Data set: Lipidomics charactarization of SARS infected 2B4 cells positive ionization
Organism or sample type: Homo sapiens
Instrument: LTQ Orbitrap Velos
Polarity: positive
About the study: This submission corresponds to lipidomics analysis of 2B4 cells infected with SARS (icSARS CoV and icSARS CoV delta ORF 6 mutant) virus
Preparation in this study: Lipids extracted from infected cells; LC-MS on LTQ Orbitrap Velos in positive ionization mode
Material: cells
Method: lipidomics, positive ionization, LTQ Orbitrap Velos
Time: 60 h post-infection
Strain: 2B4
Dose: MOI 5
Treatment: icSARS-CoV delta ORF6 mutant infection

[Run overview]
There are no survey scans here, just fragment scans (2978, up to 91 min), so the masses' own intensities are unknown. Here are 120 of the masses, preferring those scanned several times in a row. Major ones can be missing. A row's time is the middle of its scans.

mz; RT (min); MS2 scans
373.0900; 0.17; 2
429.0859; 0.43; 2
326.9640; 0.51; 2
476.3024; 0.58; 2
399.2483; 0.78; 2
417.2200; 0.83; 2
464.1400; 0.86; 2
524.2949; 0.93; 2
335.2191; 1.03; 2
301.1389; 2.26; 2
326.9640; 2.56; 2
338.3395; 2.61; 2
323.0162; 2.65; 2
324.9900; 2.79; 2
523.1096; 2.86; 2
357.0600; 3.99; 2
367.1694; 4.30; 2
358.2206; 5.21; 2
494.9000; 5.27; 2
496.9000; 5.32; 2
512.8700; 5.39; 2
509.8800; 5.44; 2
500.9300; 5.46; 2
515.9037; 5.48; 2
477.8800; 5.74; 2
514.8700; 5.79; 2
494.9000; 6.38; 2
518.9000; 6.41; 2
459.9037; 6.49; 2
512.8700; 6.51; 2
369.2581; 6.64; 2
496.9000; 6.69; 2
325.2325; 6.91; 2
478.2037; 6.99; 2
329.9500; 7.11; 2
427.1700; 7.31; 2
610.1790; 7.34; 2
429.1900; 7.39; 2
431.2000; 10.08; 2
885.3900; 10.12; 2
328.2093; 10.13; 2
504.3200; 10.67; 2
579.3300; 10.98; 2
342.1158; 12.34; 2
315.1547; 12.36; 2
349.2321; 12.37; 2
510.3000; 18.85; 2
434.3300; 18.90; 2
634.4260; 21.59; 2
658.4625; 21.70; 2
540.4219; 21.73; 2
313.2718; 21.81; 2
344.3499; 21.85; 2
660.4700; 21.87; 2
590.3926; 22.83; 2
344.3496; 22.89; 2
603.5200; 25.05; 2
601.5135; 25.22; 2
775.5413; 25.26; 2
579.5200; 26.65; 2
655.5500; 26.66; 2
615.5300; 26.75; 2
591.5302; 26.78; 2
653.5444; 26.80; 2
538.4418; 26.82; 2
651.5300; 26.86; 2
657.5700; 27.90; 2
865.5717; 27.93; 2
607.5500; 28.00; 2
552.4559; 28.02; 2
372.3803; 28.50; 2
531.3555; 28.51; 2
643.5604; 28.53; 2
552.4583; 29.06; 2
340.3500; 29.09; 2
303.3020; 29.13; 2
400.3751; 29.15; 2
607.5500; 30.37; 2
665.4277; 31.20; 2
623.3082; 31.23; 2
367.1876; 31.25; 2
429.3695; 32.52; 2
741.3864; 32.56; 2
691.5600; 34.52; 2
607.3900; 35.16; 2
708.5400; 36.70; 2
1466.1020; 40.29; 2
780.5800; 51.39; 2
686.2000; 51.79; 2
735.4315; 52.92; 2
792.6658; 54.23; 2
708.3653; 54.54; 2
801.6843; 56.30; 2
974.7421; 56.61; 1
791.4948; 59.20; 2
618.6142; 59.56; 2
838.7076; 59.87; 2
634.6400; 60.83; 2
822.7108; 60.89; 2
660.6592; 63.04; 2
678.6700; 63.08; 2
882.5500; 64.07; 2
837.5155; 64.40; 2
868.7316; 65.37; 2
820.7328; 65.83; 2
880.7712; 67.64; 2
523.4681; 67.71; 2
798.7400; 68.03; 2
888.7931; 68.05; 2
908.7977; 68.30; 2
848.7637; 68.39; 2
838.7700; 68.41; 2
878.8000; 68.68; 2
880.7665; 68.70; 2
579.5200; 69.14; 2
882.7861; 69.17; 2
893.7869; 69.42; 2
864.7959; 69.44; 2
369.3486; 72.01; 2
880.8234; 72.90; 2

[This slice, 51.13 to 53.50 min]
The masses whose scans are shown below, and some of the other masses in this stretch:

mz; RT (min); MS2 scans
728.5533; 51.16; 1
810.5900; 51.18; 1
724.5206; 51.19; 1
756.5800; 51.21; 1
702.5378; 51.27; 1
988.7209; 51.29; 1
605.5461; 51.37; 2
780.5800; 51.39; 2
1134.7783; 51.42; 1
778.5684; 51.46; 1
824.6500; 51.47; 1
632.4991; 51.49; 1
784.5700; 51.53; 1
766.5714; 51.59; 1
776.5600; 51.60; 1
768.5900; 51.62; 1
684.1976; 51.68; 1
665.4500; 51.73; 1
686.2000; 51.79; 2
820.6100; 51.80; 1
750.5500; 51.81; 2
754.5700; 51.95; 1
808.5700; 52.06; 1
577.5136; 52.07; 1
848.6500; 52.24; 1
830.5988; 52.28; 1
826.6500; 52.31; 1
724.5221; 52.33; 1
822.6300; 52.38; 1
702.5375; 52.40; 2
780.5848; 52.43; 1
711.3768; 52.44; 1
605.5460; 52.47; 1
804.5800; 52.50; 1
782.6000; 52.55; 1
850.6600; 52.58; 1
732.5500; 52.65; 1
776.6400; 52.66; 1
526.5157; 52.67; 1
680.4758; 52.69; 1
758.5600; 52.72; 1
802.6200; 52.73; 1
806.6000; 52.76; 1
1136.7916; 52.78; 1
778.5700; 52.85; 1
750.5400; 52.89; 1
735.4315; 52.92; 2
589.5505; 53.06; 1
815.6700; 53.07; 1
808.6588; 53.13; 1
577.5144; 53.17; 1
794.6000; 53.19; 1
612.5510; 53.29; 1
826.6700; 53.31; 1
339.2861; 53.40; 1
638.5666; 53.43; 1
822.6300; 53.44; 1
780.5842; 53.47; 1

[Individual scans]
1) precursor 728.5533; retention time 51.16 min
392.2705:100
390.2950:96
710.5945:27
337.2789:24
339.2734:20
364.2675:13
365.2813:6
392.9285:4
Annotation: Ion formula C41H79NO7P+; adduct and structure open. This scan alone may not settle the call.

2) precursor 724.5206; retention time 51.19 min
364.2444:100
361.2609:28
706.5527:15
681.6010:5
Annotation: Ion formula probably C41H75NO7P+. Class: Glycerophospholipids. This scan alone may not settle the call.
Peak formulas, by exact mass:
364.2444 C21H34NO4+

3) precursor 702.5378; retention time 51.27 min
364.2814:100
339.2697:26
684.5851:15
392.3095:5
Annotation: Ion formula C39H77NO7P+; adduct and structure open. Class: Glycerophospholipids. This scan alone may not settle the call.
Peak formulas, by exact mass:
364.2814 C22H38NO3+

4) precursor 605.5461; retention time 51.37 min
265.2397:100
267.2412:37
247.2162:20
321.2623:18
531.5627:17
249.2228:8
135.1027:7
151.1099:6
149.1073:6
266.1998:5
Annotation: Ion formula C39H73O4+; adduct and structure open. This scan alone may not settle the call.

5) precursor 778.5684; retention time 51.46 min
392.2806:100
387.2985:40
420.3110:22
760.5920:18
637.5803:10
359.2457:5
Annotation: A weak lead: PE 40:4, C45H82NO8P, [M+H-H2O]+. This scan alone may not settle the call.
Peak formulas, by exact mass:
387.2985 C22H44O3P+

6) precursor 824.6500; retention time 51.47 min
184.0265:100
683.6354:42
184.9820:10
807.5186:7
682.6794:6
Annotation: Ion formula probably C48H91NO7P+. This scan alone may not settle the call.
Peak formulas, by exact mass:
682.6794 C47H88NO+
184.0265 C8H9O3P+•

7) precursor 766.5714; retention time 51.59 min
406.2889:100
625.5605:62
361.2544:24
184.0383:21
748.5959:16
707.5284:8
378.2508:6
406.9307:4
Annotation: Ion formula probably C44H81NO7P+. This scan alone may not settle the call.

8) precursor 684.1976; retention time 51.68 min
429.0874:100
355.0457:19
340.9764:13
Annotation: Likely siloxane background ion. This scan alone may not settle the call.

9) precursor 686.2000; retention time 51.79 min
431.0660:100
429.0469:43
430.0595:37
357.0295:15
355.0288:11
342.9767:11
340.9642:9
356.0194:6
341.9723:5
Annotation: Likely siloxane background ion. This scan alone may not settle the call.

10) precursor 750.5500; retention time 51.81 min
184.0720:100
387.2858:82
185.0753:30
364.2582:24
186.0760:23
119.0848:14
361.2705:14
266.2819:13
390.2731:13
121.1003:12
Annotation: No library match. No confident formula. Small ions: 121.1003 C9H13+, 119.0848 C9H11+.

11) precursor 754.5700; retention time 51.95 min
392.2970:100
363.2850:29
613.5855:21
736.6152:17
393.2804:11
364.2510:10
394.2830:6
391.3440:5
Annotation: Ion formula C43H81NO7P+; adduct and structure open.

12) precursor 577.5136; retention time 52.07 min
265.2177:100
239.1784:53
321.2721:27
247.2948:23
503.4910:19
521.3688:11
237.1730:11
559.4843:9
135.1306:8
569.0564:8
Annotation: Ion formula probably C37H69O4+. This scan alone may not settle the call.

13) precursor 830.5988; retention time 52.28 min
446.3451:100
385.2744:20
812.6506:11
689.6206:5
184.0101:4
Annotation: Ion formula probably C49H85NO7P+.

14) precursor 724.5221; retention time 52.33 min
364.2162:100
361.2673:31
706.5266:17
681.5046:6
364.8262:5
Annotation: Ion formula C41H75NO7P+; adduct and structure open. Class: Glycerophospholipids. This scan alone may not settle the call.

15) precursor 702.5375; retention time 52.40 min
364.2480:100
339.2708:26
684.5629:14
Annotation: Ion formula C39H77NO7P+; adduct and structure open. This scan alone may not settle the call.

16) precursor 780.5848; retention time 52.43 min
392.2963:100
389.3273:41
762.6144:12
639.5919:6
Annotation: Ion formula C45H83NO7P+; adduct and structure open.

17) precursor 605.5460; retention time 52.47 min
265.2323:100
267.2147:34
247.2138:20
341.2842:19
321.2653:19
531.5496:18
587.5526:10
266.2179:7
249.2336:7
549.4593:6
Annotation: Ion formula C39H73O4+; adduct and structure open. This scan alone may not settle the call.

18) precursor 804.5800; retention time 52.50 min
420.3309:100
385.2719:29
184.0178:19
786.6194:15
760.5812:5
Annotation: Ion formula probably C47H83NO7P+. This scan alone may not settle the call.

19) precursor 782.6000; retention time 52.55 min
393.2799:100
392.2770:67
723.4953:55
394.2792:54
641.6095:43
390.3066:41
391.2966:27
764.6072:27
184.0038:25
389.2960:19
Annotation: Ion formula probably C45H85NO7P+. This scan alone may not settle the call.

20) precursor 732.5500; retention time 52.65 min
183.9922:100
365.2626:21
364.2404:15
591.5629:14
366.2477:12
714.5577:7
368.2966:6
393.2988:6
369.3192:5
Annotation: Ion formula probably C40H79NO8P+. This scan alone may not settle the call.

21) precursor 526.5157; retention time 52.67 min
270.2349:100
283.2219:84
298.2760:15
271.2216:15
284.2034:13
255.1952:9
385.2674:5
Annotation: Ion formula C33H68NO3+; adduct and structure open. This scan alone may not settle the call.

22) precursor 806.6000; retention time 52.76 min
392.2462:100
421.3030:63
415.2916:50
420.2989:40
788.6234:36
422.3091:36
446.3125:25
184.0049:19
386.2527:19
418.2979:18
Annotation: Ion formula probably C47H85NO7P+. This scan alone may not settle the call.
Peak formulas, by exact mass:
421.3030 C22H46O5P+

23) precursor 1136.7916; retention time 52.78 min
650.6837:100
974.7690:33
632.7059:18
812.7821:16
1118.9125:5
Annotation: Ion formula probably C60H114NO18+. This scan alone may not settle the call.

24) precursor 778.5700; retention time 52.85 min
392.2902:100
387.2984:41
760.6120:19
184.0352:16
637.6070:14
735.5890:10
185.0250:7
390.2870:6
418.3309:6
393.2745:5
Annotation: Ion formula C45H81NO7P+; adduct and structure open. Class: Glycerophospholipids.
Peak formulas, by exact mass:
387.2984 C22H44O3P+
184.0352 C4H11NO5P+

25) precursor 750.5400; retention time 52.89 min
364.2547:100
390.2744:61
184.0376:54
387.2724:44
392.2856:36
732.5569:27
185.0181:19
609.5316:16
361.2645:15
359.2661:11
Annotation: Ion formula C43H77NO7P+; adduct and structure open.

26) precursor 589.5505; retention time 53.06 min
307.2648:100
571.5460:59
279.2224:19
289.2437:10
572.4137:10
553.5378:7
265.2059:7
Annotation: Ion formula C39H73O3+; adduct and structure open. This scan alone may not settle the call.

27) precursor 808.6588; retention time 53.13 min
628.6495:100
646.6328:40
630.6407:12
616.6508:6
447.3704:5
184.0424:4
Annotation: Ion formula C48H90NO8+; adduct and structure open. Class: Sphingolipids. This scan alone may not settle the call.

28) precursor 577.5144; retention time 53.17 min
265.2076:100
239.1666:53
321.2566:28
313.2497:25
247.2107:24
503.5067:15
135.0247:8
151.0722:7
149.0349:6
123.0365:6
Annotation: Ion formula probably C37H69O4+. This scan alone may not settle the call.

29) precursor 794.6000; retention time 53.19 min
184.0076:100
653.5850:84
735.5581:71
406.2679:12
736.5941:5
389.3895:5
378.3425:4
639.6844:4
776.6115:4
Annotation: Ion formula probably C46H85NO7P+. This scan alone may not settle the call.

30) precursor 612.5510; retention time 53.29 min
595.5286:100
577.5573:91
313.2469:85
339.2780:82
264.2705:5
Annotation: Ion formula C37H74NO5+; adduct and structure open. This scan alone may not settle the call.

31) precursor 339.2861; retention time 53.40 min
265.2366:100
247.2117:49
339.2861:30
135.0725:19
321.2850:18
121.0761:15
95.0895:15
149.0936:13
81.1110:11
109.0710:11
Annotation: Ion formula C21H39O3+; adduct and structure open. This scan alone may not settle the call. Much of the strong signal is not assigned to this ion.

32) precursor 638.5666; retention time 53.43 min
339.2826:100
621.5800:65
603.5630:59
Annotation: Ion formula C39H76NO5+; adduct and structure open. This scan alone may not settle the call. Much of the strong signal is not assigned to this ion.

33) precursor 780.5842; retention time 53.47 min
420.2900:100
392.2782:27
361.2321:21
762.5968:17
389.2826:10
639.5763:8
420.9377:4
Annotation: Ion formula probably C45H83NO7P+.
Peak formulas, by exact mass:
392.2782 C23H38NO4+
389.2826 C28H37O+

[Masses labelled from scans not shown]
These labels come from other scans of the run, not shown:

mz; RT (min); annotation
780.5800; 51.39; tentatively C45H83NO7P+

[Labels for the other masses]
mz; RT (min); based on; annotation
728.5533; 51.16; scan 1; probably C41H79NO7P+
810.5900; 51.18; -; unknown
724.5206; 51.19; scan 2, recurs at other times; tentatively C41H75NO7P+ (perhaps background, or a peak's tail)
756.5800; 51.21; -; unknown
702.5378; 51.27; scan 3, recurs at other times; probably C39H77NO7P+ (perhaps background, or a peak's tail)
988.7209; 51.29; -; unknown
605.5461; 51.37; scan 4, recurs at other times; probably C39H73O4+ (perhaps background, or a peak's tail)
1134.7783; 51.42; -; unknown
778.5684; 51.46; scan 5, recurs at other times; tentatively PE 40:4, C45H82NO8P [M+H-H2O]+ (perhaps background, or a peak's tail)
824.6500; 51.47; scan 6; tentatively C48H91NO7P+
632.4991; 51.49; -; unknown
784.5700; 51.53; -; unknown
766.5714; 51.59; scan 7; tentatively C44H81NO7P+
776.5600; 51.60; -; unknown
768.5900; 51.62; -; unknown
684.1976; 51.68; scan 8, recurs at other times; probably a siloxane background ion (perhaps background, or a peak's tail)
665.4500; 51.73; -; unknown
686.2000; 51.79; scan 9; probably a siloxane background ion
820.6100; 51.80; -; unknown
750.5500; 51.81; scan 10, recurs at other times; unknown (perhaps background, or a peak's tail)
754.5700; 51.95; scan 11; probably C43H81NO7P+
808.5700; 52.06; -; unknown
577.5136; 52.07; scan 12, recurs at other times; tentatively C37H69O4+ (perhaps background, or a peak's tail)
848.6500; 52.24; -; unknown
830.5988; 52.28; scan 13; tentatively C49H85NO7P+
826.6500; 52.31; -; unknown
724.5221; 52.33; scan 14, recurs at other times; probably C41H75NO7P+ (perhaps background, or a peak's tail)
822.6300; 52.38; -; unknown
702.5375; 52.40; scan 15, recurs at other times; probably C39H77NO7P+ (perhaps background, or a peak's tail)
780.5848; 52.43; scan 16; probably C45H83NO7P+
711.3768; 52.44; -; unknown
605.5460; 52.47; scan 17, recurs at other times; probably C39H73O4+ (perhaps background, or a peak's tail)
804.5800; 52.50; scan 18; tentatively C47H83NO7P+
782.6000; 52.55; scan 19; tentatively C45H85NO7P+
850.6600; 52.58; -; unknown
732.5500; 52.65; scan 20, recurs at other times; tentatively C40H79NO8P+ (perhaps background, or a peak's tail)
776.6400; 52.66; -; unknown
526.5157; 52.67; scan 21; probably C33H68NO3+
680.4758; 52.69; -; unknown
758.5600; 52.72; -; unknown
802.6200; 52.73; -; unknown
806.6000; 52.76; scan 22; tentatively C47H85NO7P+
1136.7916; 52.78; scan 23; tentatively C60H114NO18+
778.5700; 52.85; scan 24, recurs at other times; C45H81NO7P+ (perhaps background, or a peak's tail)
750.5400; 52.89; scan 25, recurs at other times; probably C43H77NO7P+ (perhaps background, or a peak's tail)
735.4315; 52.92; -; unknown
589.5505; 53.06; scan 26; probably C39H73O3+
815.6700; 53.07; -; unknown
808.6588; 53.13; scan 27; probably C48H90NO8+
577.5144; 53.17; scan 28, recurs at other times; tentatively C37H69O4+ (perhaps background, or a peak's tail)
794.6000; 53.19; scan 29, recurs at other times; tentatively C46H85NO7P+ (perhaps background, or a peak's tail)
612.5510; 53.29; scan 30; probably C37H74NO5+
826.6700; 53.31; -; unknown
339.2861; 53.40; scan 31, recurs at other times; probably C21H39O3+ (the spectrum may be mixed) (perhaps background, or a peak's tail)
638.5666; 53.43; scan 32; probably C39H76NO5+ (the spectrum may be mixed)
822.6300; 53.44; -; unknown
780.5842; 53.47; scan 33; tentatively C45H83NO7P+